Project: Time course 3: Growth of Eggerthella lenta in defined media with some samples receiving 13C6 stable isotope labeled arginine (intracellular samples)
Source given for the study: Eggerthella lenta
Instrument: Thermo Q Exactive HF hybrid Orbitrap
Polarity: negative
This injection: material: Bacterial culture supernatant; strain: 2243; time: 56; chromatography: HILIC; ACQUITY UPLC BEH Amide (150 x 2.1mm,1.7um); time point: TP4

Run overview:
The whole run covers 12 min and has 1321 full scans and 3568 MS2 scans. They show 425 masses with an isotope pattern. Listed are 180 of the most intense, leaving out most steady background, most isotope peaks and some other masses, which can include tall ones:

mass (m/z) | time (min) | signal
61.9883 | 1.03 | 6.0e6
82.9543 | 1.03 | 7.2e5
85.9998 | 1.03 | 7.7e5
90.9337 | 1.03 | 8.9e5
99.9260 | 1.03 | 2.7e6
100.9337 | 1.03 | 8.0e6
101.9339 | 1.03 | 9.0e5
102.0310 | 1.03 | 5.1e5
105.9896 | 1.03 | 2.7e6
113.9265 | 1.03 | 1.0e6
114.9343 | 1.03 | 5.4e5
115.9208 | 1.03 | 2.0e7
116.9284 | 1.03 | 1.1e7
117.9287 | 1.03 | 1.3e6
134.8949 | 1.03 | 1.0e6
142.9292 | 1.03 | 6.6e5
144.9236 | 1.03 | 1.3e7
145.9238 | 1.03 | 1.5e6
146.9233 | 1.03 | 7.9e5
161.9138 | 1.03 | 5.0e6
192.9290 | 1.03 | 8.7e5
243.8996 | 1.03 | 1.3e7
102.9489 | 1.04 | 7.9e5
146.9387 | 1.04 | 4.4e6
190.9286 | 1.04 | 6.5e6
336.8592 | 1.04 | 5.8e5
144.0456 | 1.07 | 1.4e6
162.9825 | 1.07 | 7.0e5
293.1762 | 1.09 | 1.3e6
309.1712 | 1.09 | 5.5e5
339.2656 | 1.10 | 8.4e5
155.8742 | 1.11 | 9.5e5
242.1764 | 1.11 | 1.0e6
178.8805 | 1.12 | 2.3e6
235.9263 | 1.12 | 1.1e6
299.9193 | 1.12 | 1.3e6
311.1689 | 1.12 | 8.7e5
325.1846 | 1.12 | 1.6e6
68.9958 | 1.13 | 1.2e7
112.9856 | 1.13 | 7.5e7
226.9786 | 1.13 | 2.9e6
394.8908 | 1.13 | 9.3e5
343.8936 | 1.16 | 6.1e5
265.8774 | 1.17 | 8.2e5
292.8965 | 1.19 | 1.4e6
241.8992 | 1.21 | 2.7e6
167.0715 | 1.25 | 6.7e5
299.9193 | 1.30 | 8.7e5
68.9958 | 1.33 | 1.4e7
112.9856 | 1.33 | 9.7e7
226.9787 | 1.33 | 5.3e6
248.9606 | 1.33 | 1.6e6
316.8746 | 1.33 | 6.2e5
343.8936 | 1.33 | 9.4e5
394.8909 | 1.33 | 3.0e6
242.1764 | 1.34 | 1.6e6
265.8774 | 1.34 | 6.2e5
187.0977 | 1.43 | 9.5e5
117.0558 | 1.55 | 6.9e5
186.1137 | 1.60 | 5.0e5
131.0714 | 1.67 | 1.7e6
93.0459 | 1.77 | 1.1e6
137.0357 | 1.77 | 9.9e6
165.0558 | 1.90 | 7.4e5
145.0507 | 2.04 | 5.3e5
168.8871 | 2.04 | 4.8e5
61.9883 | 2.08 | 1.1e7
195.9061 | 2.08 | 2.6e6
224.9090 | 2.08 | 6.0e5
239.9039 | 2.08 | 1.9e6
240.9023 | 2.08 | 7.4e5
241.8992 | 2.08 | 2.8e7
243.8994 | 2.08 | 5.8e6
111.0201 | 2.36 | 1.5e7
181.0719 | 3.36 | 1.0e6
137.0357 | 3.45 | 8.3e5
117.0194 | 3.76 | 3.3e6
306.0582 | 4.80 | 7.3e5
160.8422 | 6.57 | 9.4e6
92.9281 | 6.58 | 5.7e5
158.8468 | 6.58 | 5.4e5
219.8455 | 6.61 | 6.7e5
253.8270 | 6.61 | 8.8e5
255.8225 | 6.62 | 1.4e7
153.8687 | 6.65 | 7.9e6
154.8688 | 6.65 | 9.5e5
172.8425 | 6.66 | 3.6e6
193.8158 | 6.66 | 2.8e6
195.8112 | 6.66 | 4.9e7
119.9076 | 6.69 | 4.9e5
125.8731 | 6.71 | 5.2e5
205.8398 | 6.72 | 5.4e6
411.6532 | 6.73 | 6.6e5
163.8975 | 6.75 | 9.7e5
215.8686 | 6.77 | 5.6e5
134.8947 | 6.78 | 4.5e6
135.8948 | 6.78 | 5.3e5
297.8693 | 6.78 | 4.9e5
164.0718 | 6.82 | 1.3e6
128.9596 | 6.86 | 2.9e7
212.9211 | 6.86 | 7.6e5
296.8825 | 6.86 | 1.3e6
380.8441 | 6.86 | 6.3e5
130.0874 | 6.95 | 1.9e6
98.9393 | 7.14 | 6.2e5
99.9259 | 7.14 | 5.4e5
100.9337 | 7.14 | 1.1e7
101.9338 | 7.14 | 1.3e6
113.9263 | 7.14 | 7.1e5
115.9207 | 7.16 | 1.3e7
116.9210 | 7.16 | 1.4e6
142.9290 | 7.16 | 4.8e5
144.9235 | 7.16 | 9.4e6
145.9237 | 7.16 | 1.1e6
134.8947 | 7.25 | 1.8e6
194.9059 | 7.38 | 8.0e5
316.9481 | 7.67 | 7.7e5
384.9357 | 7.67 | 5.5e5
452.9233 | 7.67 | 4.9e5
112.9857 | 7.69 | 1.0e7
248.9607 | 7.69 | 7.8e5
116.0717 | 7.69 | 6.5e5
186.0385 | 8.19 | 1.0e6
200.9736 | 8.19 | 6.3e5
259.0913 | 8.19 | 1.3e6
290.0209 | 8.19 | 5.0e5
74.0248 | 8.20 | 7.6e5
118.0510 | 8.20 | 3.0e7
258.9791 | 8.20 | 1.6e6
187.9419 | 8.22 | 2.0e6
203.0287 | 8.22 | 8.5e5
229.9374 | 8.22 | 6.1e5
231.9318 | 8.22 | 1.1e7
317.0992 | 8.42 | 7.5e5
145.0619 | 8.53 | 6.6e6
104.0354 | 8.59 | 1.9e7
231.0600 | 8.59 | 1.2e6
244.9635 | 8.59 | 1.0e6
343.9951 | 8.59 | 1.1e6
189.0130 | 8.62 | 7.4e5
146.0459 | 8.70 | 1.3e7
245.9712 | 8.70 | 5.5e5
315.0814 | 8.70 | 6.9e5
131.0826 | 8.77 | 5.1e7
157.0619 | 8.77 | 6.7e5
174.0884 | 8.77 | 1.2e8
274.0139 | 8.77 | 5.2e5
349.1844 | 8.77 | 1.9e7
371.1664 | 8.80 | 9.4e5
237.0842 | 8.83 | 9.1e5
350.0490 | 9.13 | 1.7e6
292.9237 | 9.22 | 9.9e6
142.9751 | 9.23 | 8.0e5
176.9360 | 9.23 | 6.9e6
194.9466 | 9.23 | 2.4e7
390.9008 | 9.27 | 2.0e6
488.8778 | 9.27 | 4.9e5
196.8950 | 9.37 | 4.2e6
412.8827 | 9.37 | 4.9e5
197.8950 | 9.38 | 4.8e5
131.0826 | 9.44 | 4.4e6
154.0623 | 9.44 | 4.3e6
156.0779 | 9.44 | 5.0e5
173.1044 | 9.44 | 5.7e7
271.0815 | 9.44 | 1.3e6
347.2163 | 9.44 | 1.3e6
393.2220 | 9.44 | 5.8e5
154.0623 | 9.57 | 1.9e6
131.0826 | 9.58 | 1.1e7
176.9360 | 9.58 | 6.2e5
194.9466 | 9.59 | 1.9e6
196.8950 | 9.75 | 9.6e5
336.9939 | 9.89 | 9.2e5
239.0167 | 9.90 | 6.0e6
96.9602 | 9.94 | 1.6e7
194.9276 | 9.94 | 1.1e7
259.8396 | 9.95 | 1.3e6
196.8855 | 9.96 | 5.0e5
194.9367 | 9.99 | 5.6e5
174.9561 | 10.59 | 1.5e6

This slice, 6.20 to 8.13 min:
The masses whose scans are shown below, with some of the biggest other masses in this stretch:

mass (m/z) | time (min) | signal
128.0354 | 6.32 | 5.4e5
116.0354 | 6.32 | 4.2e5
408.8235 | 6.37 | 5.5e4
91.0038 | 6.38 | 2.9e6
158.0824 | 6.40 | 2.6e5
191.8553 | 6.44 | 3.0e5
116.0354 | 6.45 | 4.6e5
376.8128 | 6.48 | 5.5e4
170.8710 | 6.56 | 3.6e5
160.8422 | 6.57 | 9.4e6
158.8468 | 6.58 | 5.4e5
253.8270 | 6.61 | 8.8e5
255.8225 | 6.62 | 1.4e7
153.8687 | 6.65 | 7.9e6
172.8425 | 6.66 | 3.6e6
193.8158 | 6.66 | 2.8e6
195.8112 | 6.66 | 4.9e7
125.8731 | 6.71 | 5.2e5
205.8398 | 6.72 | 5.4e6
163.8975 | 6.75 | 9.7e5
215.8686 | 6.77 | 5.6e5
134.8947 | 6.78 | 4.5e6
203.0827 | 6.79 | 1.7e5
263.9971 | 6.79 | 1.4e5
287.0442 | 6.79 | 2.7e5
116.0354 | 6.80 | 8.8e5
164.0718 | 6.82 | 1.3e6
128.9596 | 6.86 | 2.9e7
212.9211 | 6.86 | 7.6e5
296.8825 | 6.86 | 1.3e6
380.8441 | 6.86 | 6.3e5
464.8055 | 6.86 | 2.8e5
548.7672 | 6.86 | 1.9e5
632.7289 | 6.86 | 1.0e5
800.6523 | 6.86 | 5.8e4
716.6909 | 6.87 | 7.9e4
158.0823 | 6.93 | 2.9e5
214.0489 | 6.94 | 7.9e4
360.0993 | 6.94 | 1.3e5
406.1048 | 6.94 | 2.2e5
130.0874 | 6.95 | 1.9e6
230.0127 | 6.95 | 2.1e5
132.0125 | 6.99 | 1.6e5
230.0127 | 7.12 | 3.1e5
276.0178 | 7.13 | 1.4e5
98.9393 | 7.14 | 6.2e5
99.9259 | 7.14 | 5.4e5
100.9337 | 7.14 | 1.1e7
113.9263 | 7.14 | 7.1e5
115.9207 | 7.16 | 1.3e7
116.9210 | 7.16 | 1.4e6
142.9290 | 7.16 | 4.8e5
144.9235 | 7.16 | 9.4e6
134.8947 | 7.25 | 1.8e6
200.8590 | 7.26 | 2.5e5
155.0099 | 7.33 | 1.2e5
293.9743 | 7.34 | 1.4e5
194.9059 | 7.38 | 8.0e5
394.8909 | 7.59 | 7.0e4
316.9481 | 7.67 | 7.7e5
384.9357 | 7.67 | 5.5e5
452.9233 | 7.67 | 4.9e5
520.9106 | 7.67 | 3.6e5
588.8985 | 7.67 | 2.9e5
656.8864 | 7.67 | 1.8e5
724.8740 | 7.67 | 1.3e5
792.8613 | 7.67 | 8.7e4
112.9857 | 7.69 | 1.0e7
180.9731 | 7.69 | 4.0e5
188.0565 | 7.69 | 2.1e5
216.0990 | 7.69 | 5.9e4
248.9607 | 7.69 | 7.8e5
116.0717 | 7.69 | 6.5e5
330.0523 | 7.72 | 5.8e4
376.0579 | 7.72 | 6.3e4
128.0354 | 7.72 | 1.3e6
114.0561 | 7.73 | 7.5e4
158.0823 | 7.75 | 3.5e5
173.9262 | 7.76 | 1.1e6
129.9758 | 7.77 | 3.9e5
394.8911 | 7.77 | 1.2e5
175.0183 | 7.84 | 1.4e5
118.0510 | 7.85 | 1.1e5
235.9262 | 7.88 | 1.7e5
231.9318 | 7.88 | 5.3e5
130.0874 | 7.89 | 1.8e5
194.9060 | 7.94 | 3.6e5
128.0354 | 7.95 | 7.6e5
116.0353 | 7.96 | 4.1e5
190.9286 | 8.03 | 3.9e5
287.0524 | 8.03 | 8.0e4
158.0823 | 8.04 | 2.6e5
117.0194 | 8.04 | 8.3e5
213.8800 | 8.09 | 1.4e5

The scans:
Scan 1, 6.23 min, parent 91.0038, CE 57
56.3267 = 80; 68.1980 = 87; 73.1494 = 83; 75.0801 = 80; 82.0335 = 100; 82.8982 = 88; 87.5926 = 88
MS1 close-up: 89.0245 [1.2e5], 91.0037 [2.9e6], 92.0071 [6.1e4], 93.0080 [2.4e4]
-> Ion formula probably C2H3O4-. Much of the strong signal is not assigned to this ion.

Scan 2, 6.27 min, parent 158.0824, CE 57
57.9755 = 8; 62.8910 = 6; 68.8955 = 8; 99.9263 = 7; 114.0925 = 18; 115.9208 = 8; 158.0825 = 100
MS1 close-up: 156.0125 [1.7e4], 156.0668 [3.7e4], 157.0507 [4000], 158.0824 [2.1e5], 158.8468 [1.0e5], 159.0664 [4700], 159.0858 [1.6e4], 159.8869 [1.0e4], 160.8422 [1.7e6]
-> C7H12NO3-; most likely C7H13NO3 as [M-H]-. No structure assigned.

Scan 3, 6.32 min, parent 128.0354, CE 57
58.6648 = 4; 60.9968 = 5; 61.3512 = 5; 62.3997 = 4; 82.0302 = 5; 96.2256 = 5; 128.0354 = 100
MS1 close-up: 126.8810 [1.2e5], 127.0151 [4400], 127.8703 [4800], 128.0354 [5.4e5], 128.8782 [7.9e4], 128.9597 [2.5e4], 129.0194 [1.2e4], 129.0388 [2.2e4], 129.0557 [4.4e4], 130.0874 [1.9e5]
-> Composition C5H6NO3-; not identified further. This scan alone may not settle the call.

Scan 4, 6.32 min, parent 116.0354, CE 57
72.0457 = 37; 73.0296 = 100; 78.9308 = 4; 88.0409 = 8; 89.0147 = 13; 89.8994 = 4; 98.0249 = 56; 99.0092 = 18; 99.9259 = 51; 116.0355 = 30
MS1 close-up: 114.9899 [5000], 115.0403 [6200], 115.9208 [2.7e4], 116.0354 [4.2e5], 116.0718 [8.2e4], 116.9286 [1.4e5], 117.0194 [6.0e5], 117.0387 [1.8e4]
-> Composition C4H6NO3-; not identified further. (p = 1.00).
Peak assignments:
- m/z 116.0355 C4H6NO3- (precursor)
- m/z 99.0092 C4H3O3- (NH3 lost)
- m/z 98.0249 C4H4NO2- (H2O lost)
- m/z 88.0409 C3H6NO2- (CO lost)
- m/z 73.0296 C3H5O2- (HNCO lost)
- m/z 72.0457 C3H6NO- (CO2 lost)

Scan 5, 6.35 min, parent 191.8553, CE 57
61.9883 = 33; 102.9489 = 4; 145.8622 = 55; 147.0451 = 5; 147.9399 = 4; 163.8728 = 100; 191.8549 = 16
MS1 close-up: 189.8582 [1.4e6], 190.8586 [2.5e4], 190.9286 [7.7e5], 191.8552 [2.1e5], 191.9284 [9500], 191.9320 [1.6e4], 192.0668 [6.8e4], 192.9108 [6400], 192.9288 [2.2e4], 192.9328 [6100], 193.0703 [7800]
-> Reads as inorganic or metal-containing ion. (p = 0.80)

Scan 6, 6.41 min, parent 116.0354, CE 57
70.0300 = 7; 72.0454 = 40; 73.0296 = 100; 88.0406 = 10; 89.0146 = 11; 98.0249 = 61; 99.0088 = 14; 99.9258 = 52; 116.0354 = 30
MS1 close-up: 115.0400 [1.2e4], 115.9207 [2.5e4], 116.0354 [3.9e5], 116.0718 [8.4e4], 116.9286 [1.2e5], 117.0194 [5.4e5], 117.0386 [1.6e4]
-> Composition C4H6NO3-; not identified further. (p = 1.00).
Peak assignments:
- m/z 116.0354 C4H6NO3- (precursor)
- m/z 99.0088 C4H3O3- (NH3 lost)
- m/z 98.0249 C4H4NO2- (H2O lost)
- m/z 88.0406 C3H6NO2- (CO lost)
- m/z 73.0296 C3H5O2- (HNCO lost)
- m/z 72.0454 C3H6NO- (CO2 lost)
- m/z 70.0300 C3H4NO- (CH2O2 lost)

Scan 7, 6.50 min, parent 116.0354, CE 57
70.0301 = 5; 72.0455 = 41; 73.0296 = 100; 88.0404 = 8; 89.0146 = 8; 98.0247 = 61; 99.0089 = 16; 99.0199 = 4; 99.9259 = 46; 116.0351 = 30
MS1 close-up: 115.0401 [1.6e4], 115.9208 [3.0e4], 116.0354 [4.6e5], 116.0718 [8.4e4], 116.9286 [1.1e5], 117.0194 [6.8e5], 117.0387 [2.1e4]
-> Composition C4H6NO3-; not identified further. (p = 1.00).
Peak assignments:
- m/z 116.0351 C4H6NO3- (precursor)
- m/z 99.0089 C4H3O3- (NH3 lost)
- m/z 98.0247 C4H4NO2- (H2O lost)
- m/z 88.0404 C3H6NO2- (CO lost)
- m/z 73.0296 C3H5O2- (HNCO lost)
- m/z 72.0455 C3H6NO- (CO2 lost)
- m/z 70.0301 C3H4NO- (CH2O2 lost)

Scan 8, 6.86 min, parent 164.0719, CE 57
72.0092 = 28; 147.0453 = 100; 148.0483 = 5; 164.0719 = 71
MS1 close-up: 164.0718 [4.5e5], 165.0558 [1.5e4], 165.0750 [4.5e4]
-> C9H11NO2, seen as [M-H]-; assigned to Phenylalanine, NC(Cc1ccccc1)C(=O)O. (p = 0.97). Likely class: Carboxylic acids and derivatives.
Peak assignments:
- m/z 164.0719 C9H10NO2- (precursor)
- m/z 147.0453 C9H7O2- (NH3 lost)
- m/z 72.0092 C2H2NO2- (C7H8 lost)
Possible structures for C9H11NO2 [M-H]- (probability):
- 97% Phenylalanine, NC(Cc1ccccc1)C(=O)O
- 3% not listed

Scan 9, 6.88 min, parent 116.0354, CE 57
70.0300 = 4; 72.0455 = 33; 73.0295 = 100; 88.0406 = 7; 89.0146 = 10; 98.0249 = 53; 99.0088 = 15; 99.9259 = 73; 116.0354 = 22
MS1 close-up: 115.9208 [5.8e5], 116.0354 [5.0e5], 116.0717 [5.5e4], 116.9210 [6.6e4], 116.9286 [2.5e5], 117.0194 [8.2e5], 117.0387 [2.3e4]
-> Composition C4H6NO3-; not identified further. (p = 1.00).
Peak assignments:
- m/z 116.0354 C4H6NO3- (precursor)
- m/z 99.0088 C4H3O3- (NH3 lost)
- m/z 98.0249 C4H4NO2- (H2O lost)
- m/z 88.0406 C3H6NO2- (CO lost)
- m/z 73.0295 C3H5O2- (HNCO lost)
- m/z 72.0455 C3H6NO- (CO2 lost)
- m/z 70.0300 C3H4NO- (CH2O2 lost)

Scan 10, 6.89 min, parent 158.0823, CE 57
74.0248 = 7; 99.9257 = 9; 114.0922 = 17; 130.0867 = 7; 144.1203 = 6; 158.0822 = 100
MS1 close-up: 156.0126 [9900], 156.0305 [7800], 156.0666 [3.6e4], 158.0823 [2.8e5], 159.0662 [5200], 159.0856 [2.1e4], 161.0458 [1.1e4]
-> C7H12NO3-; most likely C7H13NO3 as [M-H]-. No structure assigned. (p = 0.94). Likely class: Carboxylic acids and derivatives.
Peak assignments:
- m/z 158.0822 C7H12NO3- (precursor)
- m/z 130.0867 C6H12NO2- (CO lost)
- m/z 114.0922 C6H12NO- (CO2 lost)
- m/z 74.0248 C2H4NO2- (C5H8O lost)
Possible structures for C7H13NO3 [M-H]- (probability):
- 48% 2-methylbutyrylglycine, CCC(C)C(=O)NCC(=O)O
- 3% 2-formamido-4-methylpentanoic acid, CC(C)CC(NC=O)C(=O)O
- 3% 2-formamido-3-methylpentanoic acid, CCC(C)C(NC=O)C(=O)O
- 46% not listed

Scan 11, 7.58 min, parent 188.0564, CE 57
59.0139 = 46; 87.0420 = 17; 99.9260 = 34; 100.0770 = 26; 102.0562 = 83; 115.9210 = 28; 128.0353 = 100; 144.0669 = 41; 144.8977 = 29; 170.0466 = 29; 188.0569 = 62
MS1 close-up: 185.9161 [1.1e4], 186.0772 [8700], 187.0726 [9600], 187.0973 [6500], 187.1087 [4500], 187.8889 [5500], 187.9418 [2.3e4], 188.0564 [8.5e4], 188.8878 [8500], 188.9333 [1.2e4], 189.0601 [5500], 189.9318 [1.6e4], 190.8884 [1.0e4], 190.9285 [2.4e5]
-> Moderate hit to N-acetyl-dl-glutamic acid, CC(=O)NC(CCC(=O)O)C(=O)O; C7H11NO5 as [M-H]-. The formula is firmer than the structure. Compound class: Organic acids and derivatives / Carboxylic acids and derivatives.
Peak assignments:
- m/z 188.0569 C7H10NO5- (precursor)
- m/z 170.0466 C7H8NO4- (H2O lost)
- m/z 144.0669 C6H10NO3- (CO2 lost)
- m/z 128.0353 C5H6NO3- (C2H4O2 lost)
- m/z 102.0562 C4H8NO2- (C3H2O3 lost)
- m/z 100.0770 C5H10NO- (C2O4 lost)
- m/z 59.0139 C2H3O2-

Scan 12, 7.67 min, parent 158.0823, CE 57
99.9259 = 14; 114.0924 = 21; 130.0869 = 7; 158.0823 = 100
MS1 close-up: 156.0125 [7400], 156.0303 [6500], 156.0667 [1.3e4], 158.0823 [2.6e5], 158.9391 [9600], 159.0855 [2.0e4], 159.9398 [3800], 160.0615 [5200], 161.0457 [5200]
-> C7H12NO3-; most likely C7H13NO3 as [M-H]-. No structure assigned. (p = 0.99).
Peak assignments:
- m/z 158.0823 C7H12NO3- (precursor)
- m/z 130.0869 C6H12NO2- (CO lost)
- m/z 114.0924 C6H12NO- (CO2 lost)
Possible structures for C7H13NO3 [M-H]- (probability):
- 9% 3-amino-5-methyl-2-oxohexanoic acid, CC(C)CC(N)C(=O)C(=O)O
- 9% 2-formamido-4-methylpentanoic acid, CC(C)CC(NC=O)C(=O)O
- 6% 2-formamido-3-methylpentanoic acid, CCC(C)C(NC=O)C(=O)O
- 5% 3-amino-4-methyl-2-oxohexanoic acid, CCC(C)C(N)C(=O)C(=O)O
- 5% 2-(2-methylbutylamino)-2-oxoacetic acid, CCC(C)CNC(=O)C(=O)O
- 66% not listed

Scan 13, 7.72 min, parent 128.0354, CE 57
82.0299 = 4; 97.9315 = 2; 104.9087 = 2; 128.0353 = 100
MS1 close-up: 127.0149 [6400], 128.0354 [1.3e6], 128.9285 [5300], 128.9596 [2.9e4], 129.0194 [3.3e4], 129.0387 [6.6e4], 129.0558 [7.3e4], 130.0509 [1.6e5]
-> Composition C5H6NO3-; not identified further. (p = 1.00).
Peak assignments:
- m/z 128.0353 C5H6NO3- (precursor)
- m/z 82.0299 C4H4NO- (CH2O2 lost)

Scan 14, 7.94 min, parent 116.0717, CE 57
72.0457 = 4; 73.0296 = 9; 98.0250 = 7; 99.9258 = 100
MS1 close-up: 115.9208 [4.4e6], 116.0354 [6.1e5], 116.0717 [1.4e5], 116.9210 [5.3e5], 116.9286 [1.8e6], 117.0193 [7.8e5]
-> Composition C5H10NO2-; not identified further. Much of the strong signal is not assigned to this ion. The spectrum may be mixed.

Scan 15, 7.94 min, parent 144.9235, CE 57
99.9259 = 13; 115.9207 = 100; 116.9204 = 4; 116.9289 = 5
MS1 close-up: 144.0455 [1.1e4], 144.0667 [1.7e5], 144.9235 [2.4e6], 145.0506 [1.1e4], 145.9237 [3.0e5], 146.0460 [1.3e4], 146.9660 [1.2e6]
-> Reads as inorganic or metal-containing ion. (p = 0.80)

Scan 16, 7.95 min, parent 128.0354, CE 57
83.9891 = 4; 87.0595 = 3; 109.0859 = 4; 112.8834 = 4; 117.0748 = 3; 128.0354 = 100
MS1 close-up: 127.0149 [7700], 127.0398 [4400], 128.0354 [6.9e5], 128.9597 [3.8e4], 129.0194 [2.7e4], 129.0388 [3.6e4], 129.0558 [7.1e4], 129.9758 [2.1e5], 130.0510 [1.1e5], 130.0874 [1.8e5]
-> Ion formula probably C5H6NO3-.

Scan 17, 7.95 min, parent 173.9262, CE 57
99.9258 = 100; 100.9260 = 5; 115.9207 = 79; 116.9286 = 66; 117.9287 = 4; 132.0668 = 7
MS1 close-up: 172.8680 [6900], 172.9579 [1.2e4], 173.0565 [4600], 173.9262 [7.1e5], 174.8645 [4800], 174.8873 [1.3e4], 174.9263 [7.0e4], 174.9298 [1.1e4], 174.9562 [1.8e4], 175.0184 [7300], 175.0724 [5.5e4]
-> Reads as inorganic or metal-containing ion. (p = 0.80)

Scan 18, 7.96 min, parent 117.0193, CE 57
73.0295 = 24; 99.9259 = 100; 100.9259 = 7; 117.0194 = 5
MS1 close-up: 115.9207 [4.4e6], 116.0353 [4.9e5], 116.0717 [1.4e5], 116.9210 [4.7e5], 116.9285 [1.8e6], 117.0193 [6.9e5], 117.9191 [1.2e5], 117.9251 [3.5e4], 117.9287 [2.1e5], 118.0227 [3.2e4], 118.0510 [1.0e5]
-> Composition C4H5O4-; not identified further. The spectrum may be mixed.

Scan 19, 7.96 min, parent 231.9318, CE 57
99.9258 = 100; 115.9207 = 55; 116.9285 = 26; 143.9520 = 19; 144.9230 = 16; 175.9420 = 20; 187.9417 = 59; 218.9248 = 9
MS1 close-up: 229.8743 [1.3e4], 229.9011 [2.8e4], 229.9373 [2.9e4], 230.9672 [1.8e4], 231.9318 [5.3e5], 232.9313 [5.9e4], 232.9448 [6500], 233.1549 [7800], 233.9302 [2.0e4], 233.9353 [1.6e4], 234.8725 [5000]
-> Reads as inorganic or metal-containing ion. (p = 0.80)

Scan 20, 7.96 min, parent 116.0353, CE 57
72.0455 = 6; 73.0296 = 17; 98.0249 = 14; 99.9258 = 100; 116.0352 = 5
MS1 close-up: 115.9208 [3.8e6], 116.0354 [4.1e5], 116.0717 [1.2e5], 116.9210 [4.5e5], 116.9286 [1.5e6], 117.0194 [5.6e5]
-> Composition C4H6NO3-; not identified further. Much of the strong signal is not assigned to this ion. The spectrum may be mixed.

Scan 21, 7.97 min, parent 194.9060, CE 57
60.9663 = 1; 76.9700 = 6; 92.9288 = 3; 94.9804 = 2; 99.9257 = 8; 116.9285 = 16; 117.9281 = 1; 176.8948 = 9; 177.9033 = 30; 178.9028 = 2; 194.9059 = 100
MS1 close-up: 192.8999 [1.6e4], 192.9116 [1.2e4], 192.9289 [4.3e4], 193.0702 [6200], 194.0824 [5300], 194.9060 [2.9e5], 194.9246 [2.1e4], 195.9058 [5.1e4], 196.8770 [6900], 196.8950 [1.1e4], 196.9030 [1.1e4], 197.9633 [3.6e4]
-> Reads as inorganic or metal-containing ion. (p = 0.80)

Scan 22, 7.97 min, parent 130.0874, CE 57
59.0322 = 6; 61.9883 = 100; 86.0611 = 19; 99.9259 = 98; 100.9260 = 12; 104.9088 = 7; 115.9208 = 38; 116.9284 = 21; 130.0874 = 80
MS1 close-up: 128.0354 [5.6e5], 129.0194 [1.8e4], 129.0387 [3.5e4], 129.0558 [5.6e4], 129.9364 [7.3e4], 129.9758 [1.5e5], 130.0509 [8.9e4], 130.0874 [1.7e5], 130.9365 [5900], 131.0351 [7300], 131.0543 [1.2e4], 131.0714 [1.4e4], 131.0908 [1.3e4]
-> Ion formula probably C6H12NO2-. Much of the strong signal is not assigned to this ion. The spectrum may be mixed.

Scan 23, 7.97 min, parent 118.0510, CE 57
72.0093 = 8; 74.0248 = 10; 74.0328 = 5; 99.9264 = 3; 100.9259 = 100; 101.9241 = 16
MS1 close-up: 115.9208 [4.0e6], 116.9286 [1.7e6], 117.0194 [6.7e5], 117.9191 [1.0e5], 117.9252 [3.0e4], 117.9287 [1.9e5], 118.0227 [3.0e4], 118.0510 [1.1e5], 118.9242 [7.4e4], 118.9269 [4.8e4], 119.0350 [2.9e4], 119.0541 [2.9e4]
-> No annotation. The spectrum may be mixed.

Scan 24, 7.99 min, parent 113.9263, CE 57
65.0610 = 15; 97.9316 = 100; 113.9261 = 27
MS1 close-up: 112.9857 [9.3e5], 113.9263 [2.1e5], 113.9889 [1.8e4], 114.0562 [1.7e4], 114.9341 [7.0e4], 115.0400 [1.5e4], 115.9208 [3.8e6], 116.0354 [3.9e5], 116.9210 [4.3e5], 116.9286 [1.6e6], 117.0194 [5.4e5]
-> Reads as inorganic or metal-containing ion. This scan alone may not settle the call. (p = 0.78)

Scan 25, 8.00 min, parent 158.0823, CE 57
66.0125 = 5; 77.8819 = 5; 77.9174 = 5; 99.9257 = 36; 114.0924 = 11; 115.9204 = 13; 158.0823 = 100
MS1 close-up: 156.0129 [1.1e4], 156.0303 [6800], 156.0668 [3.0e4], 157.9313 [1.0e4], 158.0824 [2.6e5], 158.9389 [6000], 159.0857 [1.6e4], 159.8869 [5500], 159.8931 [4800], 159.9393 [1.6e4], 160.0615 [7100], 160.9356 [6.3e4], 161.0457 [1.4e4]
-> Ion formula probably C7H12NO3-.

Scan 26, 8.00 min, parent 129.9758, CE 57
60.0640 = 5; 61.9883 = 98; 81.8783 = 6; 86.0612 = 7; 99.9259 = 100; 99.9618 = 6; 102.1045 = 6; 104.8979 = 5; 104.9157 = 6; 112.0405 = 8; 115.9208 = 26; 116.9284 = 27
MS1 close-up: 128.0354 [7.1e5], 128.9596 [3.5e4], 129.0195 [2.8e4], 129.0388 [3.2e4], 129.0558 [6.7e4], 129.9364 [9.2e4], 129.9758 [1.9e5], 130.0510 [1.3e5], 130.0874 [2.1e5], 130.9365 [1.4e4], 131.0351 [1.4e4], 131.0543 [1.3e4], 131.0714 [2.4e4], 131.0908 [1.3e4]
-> No annotation. The spectrum may be mixed.

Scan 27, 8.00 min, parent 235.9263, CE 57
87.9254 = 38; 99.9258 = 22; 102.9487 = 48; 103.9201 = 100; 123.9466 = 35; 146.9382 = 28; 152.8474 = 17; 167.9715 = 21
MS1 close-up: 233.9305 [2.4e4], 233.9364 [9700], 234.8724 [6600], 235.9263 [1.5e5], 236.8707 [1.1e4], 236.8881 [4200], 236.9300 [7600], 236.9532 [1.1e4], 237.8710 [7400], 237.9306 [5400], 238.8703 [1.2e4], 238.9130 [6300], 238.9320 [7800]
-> Reads as inorganic or metal-containing ion. (p = 0.80)

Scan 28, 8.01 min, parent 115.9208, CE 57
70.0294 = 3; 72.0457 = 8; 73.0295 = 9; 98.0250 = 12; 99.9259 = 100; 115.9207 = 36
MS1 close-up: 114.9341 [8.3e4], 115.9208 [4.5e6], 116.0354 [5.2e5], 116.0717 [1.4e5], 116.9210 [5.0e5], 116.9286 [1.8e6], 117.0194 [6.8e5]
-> No annotation.

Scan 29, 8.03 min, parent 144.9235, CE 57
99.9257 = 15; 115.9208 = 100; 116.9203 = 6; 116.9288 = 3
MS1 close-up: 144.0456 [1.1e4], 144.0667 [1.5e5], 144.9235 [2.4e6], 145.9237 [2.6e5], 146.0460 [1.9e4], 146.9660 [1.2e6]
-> Reads as inorganic or metal-containing ion. (p = 0.80)

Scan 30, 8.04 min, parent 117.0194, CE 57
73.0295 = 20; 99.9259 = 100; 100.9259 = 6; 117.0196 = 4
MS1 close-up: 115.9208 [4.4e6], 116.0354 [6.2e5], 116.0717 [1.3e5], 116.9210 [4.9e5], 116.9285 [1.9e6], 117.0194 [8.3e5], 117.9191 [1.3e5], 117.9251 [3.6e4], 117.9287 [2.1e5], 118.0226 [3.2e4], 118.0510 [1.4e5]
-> Composition C4H5O4-; not identified further. The spectrum may be mixed.

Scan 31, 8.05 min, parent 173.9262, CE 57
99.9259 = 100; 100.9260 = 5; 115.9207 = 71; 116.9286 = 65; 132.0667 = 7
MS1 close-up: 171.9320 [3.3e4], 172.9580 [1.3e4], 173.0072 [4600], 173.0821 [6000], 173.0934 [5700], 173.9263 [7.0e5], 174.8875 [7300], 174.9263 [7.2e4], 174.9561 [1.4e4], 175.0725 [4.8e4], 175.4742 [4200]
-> Reads as inorganic or metal-containing ion. (p = 0.80)

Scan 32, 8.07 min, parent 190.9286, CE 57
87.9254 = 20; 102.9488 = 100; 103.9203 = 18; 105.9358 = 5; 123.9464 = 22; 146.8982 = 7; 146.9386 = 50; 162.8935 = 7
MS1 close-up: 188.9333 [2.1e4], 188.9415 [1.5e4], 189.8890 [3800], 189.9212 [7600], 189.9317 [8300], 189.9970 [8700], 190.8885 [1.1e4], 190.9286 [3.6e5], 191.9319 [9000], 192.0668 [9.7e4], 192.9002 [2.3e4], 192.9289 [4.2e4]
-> Reads as inorganic or metal-containing ion. (p = 0.80)

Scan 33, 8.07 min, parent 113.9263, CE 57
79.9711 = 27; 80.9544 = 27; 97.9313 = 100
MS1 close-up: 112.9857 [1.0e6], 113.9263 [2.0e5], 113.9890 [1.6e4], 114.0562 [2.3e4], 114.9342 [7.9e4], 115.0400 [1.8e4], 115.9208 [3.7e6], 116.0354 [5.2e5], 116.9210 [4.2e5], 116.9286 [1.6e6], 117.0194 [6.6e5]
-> Reads as inorganic or metal-containing ion. This scan alone may not settle the call. (p = 0.78)

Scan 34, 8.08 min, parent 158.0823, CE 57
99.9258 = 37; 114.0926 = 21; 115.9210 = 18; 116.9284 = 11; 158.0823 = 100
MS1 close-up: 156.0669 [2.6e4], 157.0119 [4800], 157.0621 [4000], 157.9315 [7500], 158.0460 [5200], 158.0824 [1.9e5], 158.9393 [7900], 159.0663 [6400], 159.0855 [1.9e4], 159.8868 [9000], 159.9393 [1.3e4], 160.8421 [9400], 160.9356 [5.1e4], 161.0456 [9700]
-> Reads as inorganic or metal-containing ion. (p = 0.80)

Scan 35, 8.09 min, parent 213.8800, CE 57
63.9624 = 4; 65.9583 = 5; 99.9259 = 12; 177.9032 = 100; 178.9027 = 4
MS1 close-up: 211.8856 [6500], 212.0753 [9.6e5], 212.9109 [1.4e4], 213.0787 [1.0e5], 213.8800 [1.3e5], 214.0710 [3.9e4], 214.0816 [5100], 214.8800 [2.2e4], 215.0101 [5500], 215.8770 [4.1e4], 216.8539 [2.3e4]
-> Reads as inorganic or metal-containing ion. (p = 0.80)

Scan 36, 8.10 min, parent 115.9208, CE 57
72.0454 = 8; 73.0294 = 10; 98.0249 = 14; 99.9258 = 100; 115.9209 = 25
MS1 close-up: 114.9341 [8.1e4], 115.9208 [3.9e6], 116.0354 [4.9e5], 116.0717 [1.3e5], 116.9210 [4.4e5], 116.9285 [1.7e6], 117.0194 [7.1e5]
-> Not annotated.

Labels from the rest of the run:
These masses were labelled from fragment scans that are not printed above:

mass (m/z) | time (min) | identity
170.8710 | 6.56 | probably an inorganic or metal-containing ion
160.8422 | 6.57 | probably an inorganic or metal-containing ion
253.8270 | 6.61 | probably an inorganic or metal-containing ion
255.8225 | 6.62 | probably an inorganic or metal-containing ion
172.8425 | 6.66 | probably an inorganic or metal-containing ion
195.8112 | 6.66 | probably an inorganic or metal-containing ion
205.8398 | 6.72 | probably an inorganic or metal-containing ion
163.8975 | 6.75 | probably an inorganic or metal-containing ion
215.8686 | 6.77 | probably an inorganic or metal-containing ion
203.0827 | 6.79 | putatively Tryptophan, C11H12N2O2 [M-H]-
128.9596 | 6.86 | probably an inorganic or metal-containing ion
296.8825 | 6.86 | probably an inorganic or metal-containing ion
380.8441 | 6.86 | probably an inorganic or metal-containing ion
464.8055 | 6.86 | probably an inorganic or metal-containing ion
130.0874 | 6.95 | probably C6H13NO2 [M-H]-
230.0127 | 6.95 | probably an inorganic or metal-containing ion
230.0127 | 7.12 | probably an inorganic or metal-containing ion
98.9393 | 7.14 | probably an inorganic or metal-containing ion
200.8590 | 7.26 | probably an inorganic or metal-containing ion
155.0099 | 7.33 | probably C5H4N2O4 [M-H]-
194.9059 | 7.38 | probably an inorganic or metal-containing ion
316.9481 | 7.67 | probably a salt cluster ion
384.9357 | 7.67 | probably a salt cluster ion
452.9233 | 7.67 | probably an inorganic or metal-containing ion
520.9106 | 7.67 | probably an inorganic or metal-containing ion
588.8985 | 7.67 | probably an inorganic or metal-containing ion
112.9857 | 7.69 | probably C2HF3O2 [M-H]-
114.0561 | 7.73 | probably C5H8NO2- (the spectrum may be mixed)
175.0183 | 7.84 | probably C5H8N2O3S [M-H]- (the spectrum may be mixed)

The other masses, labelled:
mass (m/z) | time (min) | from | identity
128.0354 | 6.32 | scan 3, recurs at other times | probably C5H6NO3- (perhaps background, or a peak's tail)
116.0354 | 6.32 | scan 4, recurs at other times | C4H6NO3- (perhaps background, or a peak's tail)
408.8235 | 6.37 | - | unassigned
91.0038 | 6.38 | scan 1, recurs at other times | tentatively C2H3O4- (the spectrum may be mixed) (perhaps background, or a peak's tail)
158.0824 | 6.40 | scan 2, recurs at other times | probably C7H13NO3 [M-H]- (perhaps background, or a peak's tail)
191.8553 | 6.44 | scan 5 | probably an inorganic or metal-containing ion
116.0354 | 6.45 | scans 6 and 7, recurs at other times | C4H6NO3- (perhaps background, or a peak's tail)
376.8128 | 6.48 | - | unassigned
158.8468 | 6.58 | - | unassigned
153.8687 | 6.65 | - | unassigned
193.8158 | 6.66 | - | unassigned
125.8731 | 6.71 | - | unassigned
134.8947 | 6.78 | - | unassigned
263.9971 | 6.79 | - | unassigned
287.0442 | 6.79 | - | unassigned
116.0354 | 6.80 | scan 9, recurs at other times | C4H6NO3- (perhaps background, or a peak's tail)
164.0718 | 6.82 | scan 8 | Phenylalanine, C9H11NO2 [M-H]-
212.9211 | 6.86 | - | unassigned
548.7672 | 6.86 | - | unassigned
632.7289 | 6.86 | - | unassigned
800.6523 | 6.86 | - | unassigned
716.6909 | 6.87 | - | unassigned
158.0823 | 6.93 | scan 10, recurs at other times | probably C7H13NO3 [M-H]- (perhaps background, or a peak's tail)
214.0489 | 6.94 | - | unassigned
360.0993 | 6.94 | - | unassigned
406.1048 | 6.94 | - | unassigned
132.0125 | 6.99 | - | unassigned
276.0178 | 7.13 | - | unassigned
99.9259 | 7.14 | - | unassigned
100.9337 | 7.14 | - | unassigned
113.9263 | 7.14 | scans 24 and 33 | probably an inorganic or metal-containing ion
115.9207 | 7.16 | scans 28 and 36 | unassigned
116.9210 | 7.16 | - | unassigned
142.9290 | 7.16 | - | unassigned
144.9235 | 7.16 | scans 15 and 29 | probably an inorganic or metal-containing ion
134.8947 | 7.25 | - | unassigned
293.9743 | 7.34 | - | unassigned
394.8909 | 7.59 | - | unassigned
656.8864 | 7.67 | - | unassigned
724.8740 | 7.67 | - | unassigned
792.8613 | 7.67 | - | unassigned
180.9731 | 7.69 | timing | probably [M-H+HCOONa]- of the molecule that gives 112.9857 (C2HF3O2)
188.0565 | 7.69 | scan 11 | tentatively N-acetyl-dl-glutamic acid or an isomer, C7H11NO5 [M-H]-
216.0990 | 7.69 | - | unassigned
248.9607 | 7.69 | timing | probably [2M+Na-2H]- of the molecule that gives 112.9857 (C2HF3O2)
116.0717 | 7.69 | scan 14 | probably C5H10NO2- (the spectrum may be mixed)
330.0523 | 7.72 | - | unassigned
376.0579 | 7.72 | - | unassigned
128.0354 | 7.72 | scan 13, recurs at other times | C5H6NO3- (perhaps background, or a peak's tail)
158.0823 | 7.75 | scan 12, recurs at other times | probably C7H13NO3 [M-H]- (perhaps background, or a peak's tail)
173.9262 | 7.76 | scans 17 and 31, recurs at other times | probably an inorganic or metal-containing ion (perhaps background, or a peak's tail)
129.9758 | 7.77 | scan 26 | unassigned
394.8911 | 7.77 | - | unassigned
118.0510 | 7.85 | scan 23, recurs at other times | unassigned (perhaps background, or a peak's tail)
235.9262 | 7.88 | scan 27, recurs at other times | probably an inorganic or metal-containing ion (perhaps background, or a peak's tail)
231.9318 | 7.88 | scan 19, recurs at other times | probably an inorganic or metal-containing ion (perhaps background, or a peak's tail)
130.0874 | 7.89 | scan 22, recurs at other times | tentatively C6H12NO2- (the spectrum may be mixed) (perhaps background, or a peak's tail)
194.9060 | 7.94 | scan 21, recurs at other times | probably an inorganic or metal-containing ion (perhaps background, or a peak's tail)
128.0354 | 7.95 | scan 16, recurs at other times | tentatively C5H6NO3- (perhaps background, or a peak's tail)
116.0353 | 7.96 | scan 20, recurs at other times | probably C4H6NO3- (the spectrum may be mixed) (perhaps background, or a peak's tail)
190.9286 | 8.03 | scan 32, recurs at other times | probably an inorganic or metal-containing ion (perhaps background, or a peak's tail)
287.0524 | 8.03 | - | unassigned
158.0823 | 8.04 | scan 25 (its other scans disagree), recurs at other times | tentatively C7H12NO3- (perhaps background, or a peak's tail)
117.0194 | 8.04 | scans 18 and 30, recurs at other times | probably C4H5O4- (the spectrum may be mixed) (perhaps background, or a peak's tail)
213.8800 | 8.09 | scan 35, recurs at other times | probably an inorganic or metal-containing ion (perhaps background, or a peak's tail)

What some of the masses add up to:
- At 7.69 min, 3 masses probably come from one molecule, C2HF3O2: 112.9857 [M-H]-, 180.9731 [M-H+HCOONa]- and 248.9607 [2M+Na-2H]-.